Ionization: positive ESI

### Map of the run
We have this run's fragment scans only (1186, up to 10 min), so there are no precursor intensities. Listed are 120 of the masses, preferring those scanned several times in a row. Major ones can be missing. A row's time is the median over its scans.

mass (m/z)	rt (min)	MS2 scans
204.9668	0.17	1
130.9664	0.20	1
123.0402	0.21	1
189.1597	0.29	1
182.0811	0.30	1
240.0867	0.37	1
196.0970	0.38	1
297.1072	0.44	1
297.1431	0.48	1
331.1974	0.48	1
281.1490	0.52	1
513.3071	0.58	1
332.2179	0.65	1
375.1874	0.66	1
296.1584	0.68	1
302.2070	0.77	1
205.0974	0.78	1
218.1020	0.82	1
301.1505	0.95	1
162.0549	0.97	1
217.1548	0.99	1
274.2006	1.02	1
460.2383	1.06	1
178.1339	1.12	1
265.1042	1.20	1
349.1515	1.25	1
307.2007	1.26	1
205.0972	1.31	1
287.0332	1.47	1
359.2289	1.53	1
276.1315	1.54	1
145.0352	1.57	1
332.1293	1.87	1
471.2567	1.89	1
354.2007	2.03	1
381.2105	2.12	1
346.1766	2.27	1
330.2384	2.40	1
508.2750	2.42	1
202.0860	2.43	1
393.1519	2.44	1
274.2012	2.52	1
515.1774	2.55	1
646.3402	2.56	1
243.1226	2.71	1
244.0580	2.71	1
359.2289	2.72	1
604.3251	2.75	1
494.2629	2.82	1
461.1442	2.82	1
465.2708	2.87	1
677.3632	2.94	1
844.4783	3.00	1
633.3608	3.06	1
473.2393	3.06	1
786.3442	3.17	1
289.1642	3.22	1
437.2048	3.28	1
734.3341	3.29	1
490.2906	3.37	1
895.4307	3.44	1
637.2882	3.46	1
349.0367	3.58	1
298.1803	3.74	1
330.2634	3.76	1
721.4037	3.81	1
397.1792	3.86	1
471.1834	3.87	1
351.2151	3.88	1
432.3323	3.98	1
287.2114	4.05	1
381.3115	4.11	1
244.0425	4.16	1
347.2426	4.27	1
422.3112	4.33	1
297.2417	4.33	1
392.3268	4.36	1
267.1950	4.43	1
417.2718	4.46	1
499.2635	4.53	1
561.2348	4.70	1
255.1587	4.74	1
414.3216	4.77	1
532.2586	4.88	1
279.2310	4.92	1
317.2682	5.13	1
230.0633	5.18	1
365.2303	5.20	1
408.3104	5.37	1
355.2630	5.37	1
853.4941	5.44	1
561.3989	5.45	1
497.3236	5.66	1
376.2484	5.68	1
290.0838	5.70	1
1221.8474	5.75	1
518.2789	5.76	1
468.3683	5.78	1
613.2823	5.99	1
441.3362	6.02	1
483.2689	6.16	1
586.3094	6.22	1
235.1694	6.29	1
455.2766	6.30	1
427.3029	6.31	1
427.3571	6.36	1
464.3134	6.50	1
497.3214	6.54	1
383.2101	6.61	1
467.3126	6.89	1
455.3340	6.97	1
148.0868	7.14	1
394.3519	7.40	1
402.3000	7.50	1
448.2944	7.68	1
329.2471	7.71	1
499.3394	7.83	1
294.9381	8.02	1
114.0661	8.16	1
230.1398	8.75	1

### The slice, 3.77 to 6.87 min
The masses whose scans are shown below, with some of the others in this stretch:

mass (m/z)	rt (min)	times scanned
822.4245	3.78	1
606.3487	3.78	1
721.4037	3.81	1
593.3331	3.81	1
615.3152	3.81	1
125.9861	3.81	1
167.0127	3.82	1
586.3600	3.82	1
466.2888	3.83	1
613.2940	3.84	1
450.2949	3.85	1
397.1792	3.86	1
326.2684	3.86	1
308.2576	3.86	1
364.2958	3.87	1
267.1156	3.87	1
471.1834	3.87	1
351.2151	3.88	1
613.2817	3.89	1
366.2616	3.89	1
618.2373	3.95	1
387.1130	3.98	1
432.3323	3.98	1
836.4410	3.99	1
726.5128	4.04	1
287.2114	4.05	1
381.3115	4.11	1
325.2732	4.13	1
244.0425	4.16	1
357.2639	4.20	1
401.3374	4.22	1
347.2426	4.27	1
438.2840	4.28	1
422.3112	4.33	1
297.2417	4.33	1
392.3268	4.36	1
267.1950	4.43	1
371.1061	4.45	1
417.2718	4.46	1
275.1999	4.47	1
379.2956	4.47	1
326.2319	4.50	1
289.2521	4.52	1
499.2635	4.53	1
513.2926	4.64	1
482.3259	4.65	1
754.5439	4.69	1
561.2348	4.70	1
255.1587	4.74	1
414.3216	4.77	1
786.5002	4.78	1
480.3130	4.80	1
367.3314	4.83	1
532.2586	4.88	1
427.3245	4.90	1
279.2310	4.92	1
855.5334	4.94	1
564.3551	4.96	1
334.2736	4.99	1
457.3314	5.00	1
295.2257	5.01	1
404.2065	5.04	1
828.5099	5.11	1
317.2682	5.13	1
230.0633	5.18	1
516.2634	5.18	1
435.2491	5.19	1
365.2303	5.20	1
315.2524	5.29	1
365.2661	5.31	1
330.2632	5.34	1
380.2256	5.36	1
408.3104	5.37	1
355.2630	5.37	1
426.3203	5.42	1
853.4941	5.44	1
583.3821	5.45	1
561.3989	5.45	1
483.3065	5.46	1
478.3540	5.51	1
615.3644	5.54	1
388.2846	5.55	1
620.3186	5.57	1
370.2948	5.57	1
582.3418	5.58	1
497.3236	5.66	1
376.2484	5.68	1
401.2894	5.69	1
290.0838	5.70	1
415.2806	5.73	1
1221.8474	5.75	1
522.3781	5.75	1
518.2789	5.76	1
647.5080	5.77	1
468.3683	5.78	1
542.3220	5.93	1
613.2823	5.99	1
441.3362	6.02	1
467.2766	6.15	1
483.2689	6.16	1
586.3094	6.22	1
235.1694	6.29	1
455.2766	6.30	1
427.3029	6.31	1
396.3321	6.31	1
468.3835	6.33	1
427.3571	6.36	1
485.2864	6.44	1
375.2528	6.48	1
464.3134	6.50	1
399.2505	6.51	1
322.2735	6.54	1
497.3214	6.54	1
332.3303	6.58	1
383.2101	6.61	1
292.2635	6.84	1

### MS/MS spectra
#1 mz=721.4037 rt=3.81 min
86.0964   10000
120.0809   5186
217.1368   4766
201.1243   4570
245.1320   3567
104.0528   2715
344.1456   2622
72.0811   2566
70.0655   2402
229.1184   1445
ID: Small ions: 120.0809 C8H10N+, 86.0964 C5H12N+, 72.0811 C4H10N+, 70.0655 C4H8N+. Possible markers: 120.0809 (phenylalanine immonium), 86.0964 (leucine or isoleucine immonium), 70.0655 (proline immonium). Formula: undetermined. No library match.

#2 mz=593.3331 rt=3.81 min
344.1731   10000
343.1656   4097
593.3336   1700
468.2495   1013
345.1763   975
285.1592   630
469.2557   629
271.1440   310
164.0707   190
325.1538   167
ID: Assigned ions: 468.2495 C26H34N3O5+, 343.1656 C19H23N2O4+, 285.1592 C17H21N2O2+. C33H45N4O6+; most likely C33H44N4O6 as [M+H]+. No structure assigned. (p = 0.74). Likely class: Tetrapyrroles and derivatives.
Ranked candidates for C33H44N4O6 [M+H]+: CCC1=C(C)C(Cc2[nH]c(C=C3N=C(CC4NC(=O)C(C)C4CC)C(C)=C3CCC(=O)O)c(CCC(=O)O)c2C)NC1=O (in silico) 16%; none of these 84%

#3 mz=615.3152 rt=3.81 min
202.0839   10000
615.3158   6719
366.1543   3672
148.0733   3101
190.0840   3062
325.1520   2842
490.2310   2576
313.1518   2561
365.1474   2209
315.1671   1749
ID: Appears at about the same time as scan 2, and together they fit one molecule, C33H44N4O6, as [M+H]+ there and [M+Na]+ here. Fragment formulas: 202.0839 C10H13NNaO2+, 190.0840 C9H13NNaO2+, 148.0733 C7H11NNaO+. [M+Na]+ of C33H44N4O6; best candidate, uncertain: Urobilinogen, CCC1=C(C)C(Cc2[nH]c(Cc3[nH]c(CC4NC(=O)C(C)=C4CC)c(C)c3CCC(=O)O)c(CCC(=O)O)c2C)NC1=O. (p = 0.64). Likely class: Tetrapyrroles and derivatives.
Ranked candidates for C33H44N4O6 [M+Na]+: Urobilinogen, CCC1=C(C)C(Cc2[nH]c(Cc3[nH]c(CC4NC(=O)C(C)=C4CC)c(C)c3CCC(=O)O)c(CCC(=O)O)c2C)NC1=O 64%; CCC1=C(C)C(Cc2[nH]c(Cc3[nH]c(CC4NC(=O)C(CC)=C4C)c(C)c3CCC(=O)O)c(CCC(=O)O)c2C)NC1=O 4%; none of these 32%

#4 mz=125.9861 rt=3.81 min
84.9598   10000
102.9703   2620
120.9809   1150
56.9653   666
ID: Probably not a sample metabolite as such: calcium adduct ion, CaC3H4NO2+. (p = 0.65)

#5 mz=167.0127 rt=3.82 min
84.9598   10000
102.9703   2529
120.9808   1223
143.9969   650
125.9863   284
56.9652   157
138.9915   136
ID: Reads as inorganic or metal-containing ion. (p = 0.80)

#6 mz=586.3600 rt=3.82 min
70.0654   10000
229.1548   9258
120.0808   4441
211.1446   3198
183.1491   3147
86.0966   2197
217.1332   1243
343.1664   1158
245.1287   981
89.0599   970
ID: Assigned product ions: 229.1548 C11H21N2O3+, 70.0654 C4H8N+. C31H48N5O6+; most likely C31H47N5O6 as [M+H]+. No structure assigned. (p = 0.98) Likely class: Polypeptides.

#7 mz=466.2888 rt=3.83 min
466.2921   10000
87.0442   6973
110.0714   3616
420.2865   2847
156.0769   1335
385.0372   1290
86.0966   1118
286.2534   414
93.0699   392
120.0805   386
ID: Small ions: 156.0769 C6H10N3O2+, 110.0714 C5H8N3+, 93.0699 C7H9+, 87.0442 C4H7O2+, 86.0966 C5H12N+. Possible markers: 110.0714 (histidine immonium), 86.0966 (leucine or isoleucine immonium). Ranked ion formulas (unconfirmed): C24H40N3O6+ 0.18. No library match.

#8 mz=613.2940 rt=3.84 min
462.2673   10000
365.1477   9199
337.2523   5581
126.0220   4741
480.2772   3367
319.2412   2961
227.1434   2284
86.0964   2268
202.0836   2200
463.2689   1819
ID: Small ions: 86.0964 C5H12N+. Possible markers: 86.0964 (leucine or isoleucine immonium). Ranked ion formulas (unconfirmed): C33H45N2O7S+ 0.19. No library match.

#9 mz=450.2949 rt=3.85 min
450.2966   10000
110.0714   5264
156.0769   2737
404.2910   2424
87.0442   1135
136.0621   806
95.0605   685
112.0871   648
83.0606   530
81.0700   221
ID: Neutral losses: CH2O2 to 404.2910. C24H40N3O5+; most likely C24H39N3O5 as [M+H]+. No structure assigned. (p = 0.75) Likely class: Carboxylic acids and derivatives.

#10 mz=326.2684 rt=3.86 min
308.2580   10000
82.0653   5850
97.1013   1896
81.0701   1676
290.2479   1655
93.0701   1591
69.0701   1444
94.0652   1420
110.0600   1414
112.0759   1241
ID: Neutral losses: H2O to 308.2580, 2 H2O to 290.2479. Fragment formulas: 308.2580 C19H34NO2+, 290.2479 C19H32NO+, 97.1013 C7H13+, 93.0701 C7H9+, 82.0653 C5H8N+, 81.0701 C6H9+. A weak lead: SPB 19:3;O3, C19H35NO3, [M+H]+. (p = 0.74)

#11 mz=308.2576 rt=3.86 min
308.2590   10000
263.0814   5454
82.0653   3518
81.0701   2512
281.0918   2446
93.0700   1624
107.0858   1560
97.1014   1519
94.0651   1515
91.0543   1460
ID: Comes out with scan 10, and together they fit one molecule, C19H35NO3, as [M+H]+ there and [M+H-H2O]+ here. So this ion is probably C19H34NO2+.

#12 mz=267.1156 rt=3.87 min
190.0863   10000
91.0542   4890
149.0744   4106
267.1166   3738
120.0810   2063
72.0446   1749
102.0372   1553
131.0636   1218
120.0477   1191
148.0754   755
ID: [M+H]+ of C13H18N2O2S; best candidate, uncertain: 3-[(2-phenylacetyl)amino]-N-(2-sulfanylethyl)propanamide, O=C(CCNC(=O)Cc1ccccc1)NCCS. (p = 0.65).
Ranked candidates for C13H18N2O2S [M+H]+: 3-[(2-phenylacetyl)amino]-N-(2-sulfanylethyl)propanamide, O=C(CCNC(=O)Cc1ccccc1)NCCS 65%; none of these 35%

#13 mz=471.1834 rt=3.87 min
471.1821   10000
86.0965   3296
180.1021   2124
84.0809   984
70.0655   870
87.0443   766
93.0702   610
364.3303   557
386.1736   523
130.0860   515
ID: Small ions: 93.0702 C7H9+, 87.0443 C4H7O2+, 86.0965 C5H12N+, 84.0809 C5H10N+, 70.0655 C4H8N+. Possible markers: 86.0965 (leucine or isoleucine immonium), 84.0809 (lysine or pipecolate immonium), 70.0655 (proline immonium). Formula: undetermined. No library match.

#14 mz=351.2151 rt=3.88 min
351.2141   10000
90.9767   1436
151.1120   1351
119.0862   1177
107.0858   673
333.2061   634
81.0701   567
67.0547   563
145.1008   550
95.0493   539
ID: Neutral losses: H2O to 333.2061. Small ions: 151.1120 C10H15O+, 119.0862 C9H11+, 107.0858 C8H11+, 81.0701 C6H9+, 67.0547 C5H7+. Formula: undetermined. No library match.

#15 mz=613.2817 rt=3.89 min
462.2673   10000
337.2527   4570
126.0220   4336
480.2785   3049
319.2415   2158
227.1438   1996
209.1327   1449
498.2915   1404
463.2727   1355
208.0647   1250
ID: Peaks explained: 498.2915 C23H48NO6S2+, 480.2785 C22H42NO10+, 227.1438 C16H19O+, 208.0647 C7H14NO4S+, 126.0220 C2H8NO3S+. Composition C26H49N2O10S2+; not identified further. (p = 0.99) Likely class: Steroids and steroid derivatives.

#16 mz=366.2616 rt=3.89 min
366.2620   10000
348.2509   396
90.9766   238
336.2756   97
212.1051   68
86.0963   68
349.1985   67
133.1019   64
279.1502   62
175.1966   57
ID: Neutral losses: H2O to 348.2509. Ion formula probably C19H37NNaO4+. This scan alone may not settle the call. (p = 0.72)

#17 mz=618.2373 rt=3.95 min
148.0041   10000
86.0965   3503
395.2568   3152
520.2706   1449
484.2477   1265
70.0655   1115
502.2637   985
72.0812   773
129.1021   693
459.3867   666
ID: C26H45NNaO10S2+; most likely C26H45NO10S2 as [M+Na]+. No structure assigned. (p = 0.96). Likely class: Steroids and steroid derivatives.
Ranked candidates for C26H45NO10S2 [M+Na]+: CC(CCC(=O)NCCS(=O)(=O)O)C1CCC2C3C(OS(=O)(=O)O)CC4CC(O)CCC4(C)C3CC(O)C12C 10%; 3-Sulfocholyltaurine, CC(CCC(=O)NCCS(=O)(=O)O)C1CCC2C3C(O)CC4CC(OS(=O)(=O)O)CCC4(C)C3CC(O)C12C 9%; CC(CCC(=O)NCCS(=O)(=O)O)C1CCC2C3C(OS(=O)(=O)O)C(O)C4CC(O)CCC4(C)C3CCC12C 6%; none of these 75%

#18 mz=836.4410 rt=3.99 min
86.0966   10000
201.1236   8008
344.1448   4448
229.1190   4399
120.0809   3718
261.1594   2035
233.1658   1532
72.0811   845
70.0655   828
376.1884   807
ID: C39H62N7O13+; most likely C39H61N7O13 as [M+H]+. No structure assigned. (p = 0.93) Likely class: Polypeptides.

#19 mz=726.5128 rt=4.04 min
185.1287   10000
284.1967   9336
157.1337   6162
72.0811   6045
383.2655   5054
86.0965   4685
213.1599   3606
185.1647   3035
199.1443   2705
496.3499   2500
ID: Assigned ions: 284.1967 C14H26N3O3+, 185.1287 C9H17N2O2+, 157.1337 C8H17N2O+, 72.0811 C4H10N+. C36H68N7O8+; most likely C36H67N7O8 as [M+H]+. No structure assigned. (p = 0.98) Likely class: Carboxylic acids and derivatives.

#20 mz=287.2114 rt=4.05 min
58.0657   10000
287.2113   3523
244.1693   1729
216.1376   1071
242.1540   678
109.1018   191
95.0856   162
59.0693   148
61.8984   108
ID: Assigned ions: 244.1693 C16H22NO+, 58.0657 C3H8N+. C18H27N2O+ fits the precursor's mass; [M+H]+ of C18H26N2O. Structure not assigned.

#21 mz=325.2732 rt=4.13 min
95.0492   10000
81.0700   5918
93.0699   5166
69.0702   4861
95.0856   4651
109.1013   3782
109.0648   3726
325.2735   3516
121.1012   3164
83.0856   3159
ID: Fragments: 109.1013 C8H13+, 95.0856 C7H11+, 95.0492 C6H7O+, 93.0699 C7H9+, 81.0700 C6H9+, 69.0702 C5H9+. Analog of Chaulmoogric Acid (O=C(O)CCCCCCCCCCCCC1C=CCC1); mass difference +44.0262, +C2H4O. That gives C20H36O3 ([M+H]+). Treat the relationship as a lead only.

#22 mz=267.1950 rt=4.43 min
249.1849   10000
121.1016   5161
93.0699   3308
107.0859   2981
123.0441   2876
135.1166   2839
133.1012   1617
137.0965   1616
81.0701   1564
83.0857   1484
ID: Fragment formulas: 249.1849 C16H25O2+, 121.1016 C9H13+, 107.0859 C8H11+, 93.0699 C7H9+. Composition C16H27O3+; not identified further. (p = 0.99)

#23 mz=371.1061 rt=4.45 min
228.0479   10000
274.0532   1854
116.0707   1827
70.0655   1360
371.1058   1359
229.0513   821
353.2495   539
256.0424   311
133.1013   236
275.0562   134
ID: Composition C19H19N2O4S+; not identified further. (p = 0.97) Likely class: Carboxylic acids and derivatives.

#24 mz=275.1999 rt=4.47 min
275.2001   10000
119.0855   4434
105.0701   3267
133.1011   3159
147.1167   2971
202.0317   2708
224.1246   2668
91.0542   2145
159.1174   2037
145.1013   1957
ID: Composition C18H27O2+; not identified further. (p = 1.00) Likely class: Fatty Acyls.

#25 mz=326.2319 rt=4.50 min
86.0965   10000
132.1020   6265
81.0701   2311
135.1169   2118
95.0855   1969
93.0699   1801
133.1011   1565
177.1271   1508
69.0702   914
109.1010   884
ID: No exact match. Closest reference: FA 12:2 amide of leucine ([M+H]+ 310.2377), shifted by +15.9949 (+O). So [M+H]+ of C18H31NO4. Likely change: an extra oxygen (hydroxylated or oxidized form). Treat the relationship as a lead only.

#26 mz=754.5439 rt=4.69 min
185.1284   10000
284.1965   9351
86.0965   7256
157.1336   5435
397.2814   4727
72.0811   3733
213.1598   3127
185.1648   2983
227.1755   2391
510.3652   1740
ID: Peaks explained: 284.1965 C14H26N3O3+, 185.1284 C9H17N2O2+. C38H72N7O8+; most likely C38H71N7O8 as [M+H]+. No structure assigned. (p = 0.97)

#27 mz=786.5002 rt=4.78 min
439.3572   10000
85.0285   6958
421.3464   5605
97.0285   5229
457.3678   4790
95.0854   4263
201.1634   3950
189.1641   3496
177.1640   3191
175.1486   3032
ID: Peaks explained: 439.3572 C30H47O2+, 421.3464 C30H45O+, 85.0285 C4H5O2+. C41H72NO13+; most likely C41H68O13 as [M+NH4]+. No structure assigned. (p = 0.98) Likely class: Prenol lipids.

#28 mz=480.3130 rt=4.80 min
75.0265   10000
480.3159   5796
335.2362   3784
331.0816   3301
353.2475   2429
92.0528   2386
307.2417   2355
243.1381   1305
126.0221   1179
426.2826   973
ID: C27H46NO4S+; most likely C27H45NO4S as [M+H]+. No structure assigned. (p = 0.94). Likely class: Steroids and steroid derivatives.
Ranked candidates for C27H45NO4S [M+H]+: CSCCNC(=O)CCC(C)C1CCC2C3C(O)CC4CC(O)CCC4(C)C3CC(=O)C12C (in silico) 19%; none of these 81%

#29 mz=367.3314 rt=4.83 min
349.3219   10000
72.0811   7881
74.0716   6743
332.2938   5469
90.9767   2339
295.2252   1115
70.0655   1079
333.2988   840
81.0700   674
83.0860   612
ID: Neutral losses: H2O to 349.3219, H2O + NH3 to 332.2938. A weak lead: FA 18:2;O amide of putrescine, C22H42N2O2, [M+H]+. (p = 0.76)

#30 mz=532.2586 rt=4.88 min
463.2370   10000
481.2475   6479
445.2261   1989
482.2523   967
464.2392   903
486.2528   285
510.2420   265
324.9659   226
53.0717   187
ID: Formula: undetermined. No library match.

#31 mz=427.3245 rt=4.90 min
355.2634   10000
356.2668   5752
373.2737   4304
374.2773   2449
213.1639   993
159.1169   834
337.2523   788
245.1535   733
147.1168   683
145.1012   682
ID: Likely cholic acid, CC(CCC(=O)O)C1CCC2C3C(O)CC4CC(O)CCC4(C)C3CC(O)C12C or a close isomer (C24H40O5, [M+NH4]+). (p = 0.85) Likely class: Steroids and steroid derivatives. The selected precursor is its M+1 isotope peak.

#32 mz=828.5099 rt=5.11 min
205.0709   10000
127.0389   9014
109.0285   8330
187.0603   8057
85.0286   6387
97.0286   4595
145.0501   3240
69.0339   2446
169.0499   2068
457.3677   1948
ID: C43H74NO14+; most likely C43H70O14 as [M+NH4]+. No structure assigned. (p = 0.96) Likely class: Prenol lipids.

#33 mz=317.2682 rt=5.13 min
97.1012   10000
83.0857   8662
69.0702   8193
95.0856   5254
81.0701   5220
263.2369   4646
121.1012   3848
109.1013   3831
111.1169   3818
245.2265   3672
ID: Fragment formulas: 97.1012 C7H13+, 83.0857 C6H11+, 69.0702 C5H9+. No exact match. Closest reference: 16-hydroxypalmitic acid, O=C(O)CCCCCCCCCCCCCCCO ([M+H]+ 273.2424), shifted by +44.0262 (+C2H4O). That gives C18H36O4 ([M+H]+). The link is tentative.

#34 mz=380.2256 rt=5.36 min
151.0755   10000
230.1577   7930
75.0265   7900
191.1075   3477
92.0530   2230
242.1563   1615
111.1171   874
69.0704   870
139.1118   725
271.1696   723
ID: C21H34NO3S+; most likely C21H33NO3S as [M+H]+. No structure assigned. (p = 0.98). Likely class: Benzopyrans.
Ranked candidates for C21H33NO3S [M+H]+: CSCCNC(=O)C(C)CCCC1(C)CCc2cc(O)c(C)c(C)c2O1 (in silico) 21%; none of these 79%

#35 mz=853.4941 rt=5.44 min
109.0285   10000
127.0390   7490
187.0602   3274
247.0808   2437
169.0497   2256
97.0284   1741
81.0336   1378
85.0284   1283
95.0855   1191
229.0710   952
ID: C45H73O15+; most likely C45H72O15 as [M+H]+. No structure assigned. (p = 0.96)

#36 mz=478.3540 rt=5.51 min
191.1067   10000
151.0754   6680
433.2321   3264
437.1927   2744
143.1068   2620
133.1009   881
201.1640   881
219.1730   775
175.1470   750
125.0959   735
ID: C28H48NO5+; most likely C28H44O5 as [M+NH4]+. No structure assigned. (p = 0.82)

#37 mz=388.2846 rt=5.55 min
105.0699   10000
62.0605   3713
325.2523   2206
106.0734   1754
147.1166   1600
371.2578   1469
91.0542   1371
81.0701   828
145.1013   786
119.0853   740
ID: Fragment formulas: 325.2523 C23H33O+, 105.0699 C8H9+, 62.0605 C2H8NO+. Composition C24H38NO3+; not identified further. (p = 0.99)

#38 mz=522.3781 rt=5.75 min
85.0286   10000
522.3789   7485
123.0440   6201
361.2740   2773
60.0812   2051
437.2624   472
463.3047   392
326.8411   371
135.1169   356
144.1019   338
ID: C30H52NO6+; most likely C30H51NO6 as [M+H]+. No structure assigned. (p = 0.96). Likely class: Fatty Acyls.
Ranked candidates for C30H51NO6 [M+H]+: C[N+](C)(C)CC(CC(=O)[O-])OC(=O)CCCCCCCCCCCCCCCCc1cc(O)cc(O)c1 (in silico) 18%; CC(CCCCCCCCCCCCCCc1cc(O)cc(O)c1)C(=O)OC(CC(=O)[O-])C[N+](C)(C)C (in silico) 3%; none of these 79%

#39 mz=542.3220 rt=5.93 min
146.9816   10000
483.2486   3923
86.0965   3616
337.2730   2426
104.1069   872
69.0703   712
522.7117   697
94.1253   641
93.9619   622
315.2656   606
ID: C26H50NNaO7P+; most likely C26H50NO7P as [M+Na]+. No structure assigned. (p = 0.95) Likely class: Glycerophospholipids.

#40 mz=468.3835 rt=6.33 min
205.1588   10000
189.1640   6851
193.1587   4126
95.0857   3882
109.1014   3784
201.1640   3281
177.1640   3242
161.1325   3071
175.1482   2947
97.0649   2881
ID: Ion formula probably C31H50NO2+. Another ion of the same compound would help confirm this. (p = 0.65)

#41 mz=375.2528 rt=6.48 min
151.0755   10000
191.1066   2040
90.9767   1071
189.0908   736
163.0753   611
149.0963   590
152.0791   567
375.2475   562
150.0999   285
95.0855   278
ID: Composition C23H35O4+; not identified further. (p = 0.95)

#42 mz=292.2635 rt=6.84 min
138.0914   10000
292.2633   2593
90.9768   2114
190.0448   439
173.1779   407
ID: C19H34NO+; most likely C19H33NO as [M+H]+. No structure assigned. (p = 0.85)

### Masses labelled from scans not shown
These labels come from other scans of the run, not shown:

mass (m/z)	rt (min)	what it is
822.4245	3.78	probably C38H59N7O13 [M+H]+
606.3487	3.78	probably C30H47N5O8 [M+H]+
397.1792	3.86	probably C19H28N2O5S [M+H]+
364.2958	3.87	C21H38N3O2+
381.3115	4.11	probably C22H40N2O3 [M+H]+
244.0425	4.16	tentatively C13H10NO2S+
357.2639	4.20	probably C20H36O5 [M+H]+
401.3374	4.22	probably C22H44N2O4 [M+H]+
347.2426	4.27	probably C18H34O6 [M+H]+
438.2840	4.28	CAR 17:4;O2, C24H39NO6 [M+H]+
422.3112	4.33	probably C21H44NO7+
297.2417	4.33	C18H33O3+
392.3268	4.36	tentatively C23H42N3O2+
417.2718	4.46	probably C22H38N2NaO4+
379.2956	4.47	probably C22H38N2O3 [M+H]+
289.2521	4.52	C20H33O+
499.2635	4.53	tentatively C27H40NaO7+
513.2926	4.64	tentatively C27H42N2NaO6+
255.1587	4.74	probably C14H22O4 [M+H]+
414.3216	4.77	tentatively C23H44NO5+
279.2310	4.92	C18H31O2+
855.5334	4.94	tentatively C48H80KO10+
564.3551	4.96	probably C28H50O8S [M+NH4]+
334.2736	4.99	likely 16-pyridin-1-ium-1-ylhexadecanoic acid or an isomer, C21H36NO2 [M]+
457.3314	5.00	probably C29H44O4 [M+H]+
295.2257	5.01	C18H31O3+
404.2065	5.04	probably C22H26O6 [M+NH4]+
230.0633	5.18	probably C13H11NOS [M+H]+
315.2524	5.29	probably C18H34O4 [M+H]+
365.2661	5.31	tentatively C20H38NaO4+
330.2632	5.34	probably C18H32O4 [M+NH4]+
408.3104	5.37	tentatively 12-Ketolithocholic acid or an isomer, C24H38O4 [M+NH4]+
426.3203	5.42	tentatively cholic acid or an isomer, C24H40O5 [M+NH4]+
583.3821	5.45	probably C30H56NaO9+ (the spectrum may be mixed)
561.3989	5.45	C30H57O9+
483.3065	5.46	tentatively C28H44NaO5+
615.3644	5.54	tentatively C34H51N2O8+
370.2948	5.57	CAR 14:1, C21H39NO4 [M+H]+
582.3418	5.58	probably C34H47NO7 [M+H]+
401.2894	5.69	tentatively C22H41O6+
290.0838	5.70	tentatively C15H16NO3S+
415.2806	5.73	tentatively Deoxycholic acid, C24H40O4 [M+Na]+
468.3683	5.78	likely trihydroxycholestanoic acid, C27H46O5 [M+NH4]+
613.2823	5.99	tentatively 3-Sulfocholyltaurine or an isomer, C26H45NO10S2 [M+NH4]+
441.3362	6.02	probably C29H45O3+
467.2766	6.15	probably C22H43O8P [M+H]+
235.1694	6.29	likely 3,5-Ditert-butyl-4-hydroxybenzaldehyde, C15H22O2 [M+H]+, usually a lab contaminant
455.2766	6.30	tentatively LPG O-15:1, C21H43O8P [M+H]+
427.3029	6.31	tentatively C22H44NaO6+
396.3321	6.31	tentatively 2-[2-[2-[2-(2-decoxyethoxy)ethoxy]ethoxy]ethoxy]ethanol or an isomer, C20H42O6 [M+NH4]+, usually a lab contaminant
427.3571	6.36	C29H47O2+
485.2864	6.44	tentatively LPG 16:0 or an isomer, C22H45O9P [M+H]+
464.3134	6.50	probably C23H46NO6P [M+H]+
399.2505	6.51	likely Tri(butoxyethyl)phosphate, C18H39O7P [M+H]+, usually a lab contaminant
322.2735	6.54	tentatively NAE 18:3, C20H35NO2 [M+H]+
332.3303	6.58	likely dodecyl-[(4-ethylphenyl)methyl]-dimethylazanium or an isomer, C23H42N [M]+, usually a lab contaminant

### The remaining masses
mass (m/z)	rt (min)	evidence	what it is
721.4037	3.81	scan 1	unlabelled
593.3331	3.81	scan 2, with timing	probably [M+H]+ of the molecule that gives 615.3152 (tentatively Urobilinogen)
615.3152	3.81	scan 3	tentatively Urobilinogen, C33H44N4O6 [M+Na]+
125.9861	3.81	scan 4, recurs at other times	probably a calcium adduct ion (perhaps background, or a peak's tail)
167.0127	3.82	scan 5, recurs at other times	probably an inorganic or metal-containing ion (perhaps background, or a peak's tail)
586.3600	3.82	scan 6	probably C31H47N5O6 [M+H]+
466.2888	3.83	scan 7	unlabelled
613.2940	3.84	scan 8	unlabelled
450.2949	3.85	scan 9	probably C24H39N3O5 [M+H]+
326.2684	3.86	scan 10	tentatively SPB 19:3;O3, C19H35NO3 [M+H]+
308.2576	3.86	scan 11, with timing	probably [M+H-H2O]+ of the molecule that gives 326.2684 (tentatively SPB 19:3;O3)
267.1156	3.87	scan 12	tentatively 3-[(2-phenylacetyl)amino]-N-(2-sulfanylethyl)propanamide, C13H18N2O2S [M+H]+
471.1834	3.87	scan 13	unlabelled
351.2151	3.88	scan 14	unlabelled
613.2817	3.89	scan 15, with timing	probably [M+NH4]+ of the molecule that gives 618.2373 (C26H45NO10S2)
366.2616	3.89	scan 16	tentatively C19H37NNaO4+
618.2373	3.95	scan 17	probably C26H45NO10S2 [M+Na]+
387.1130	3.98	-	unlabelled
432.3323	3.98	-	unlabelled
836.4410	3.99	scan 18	probably C39H61N7O13 [M+H]+
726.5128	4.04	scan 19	probably C36H67N7O8 [M+H]+
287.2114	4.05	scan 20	probably C18H26N2O [M+H]+
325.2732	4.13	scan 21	probably C20H36O3 [M+H]+
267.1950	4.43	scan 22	C16H27O3+
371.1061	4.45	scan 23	C19H19N2O4S+
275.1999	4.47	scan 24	C18H27O2+
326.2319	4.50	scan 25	probably C18H31NO4 [M+H]+
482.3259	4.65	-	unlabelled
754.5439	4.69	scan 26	probably C38H71N7O8 [M+H]+
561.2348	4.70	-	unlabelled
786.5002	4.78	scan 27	probably C41H68O13 [M+NH4]+
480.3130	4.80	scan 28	probably C27H45NO4S [M+H]+
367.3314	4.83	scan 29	tentatively FA 18:2;O amide of putrescine, C22H42N2O2 [M+H]+
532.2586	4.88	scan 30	unlabelled
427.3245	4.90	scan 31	perhaps an isotope peak of C24H44NO5+
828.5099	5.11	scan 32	probably C43H70O14 [M+NH4]+
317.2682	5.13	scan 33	probably C18H36O4 [M+H]+
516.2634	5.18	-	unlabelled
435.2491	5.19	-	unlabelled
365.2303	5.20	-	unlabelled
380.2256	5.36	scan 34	probably C21H33NO3S [M+H]+
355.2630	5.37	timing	probably [M+H-2H2O]+ of the molecule that gives 408.3104 (tentatively 12-Ketolithocholic acid or an isomer)
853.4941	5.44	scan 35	probably C45H72O15 [M+H]+
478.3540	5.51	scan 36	probably C28H44O5 [M+NH4]+
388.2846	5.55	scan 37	C24H38NO3+
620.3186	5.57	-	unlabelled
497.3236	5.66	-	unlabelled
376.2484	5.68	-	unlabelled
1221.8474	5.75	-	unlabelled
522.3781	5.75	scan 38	probably C30H51NO6 [M+H]+
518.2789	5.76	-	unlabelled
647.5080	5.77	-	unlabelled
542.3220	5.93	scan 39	probably C26H50NO7P [M+Na]+
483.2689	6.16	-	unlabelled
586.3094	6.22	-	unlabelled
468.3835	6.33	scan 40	tentatively C31H50NO2+
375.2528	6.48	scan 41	C23H35O4+
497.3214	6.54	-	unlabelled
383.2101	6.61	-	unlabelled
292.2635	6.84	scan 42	probably C19H33NO [M+H]+

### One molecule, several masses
- At 3.81 min, 2 masses probably come from one molecule, tentatively Urobilinogen (C33H44N4O6): 615.3152 [M+Na]+ and 593.3331 [M+H]+.
- At 3.86 min, 2 masses probably come from one molecule, tentatively SPB 19:3;O3 (C19H35NO3): 326.2684 [M+H]+ and 308.2576 [M+H-H2O]+.
- At 3.95 min, 2 masses probably come from one molecule, C26H45NO10S2: 618.2373 [M+Na]+ and 613.2817 [M+NH4]+.
- At 5.37 min, 2 masses probably come from one molecule, tentatively 12-Ketolithocholic acid or an isomer (C24H38O4): 408.3104 [M+NH4]+ and 355.2630 [M+H-2H2O]+.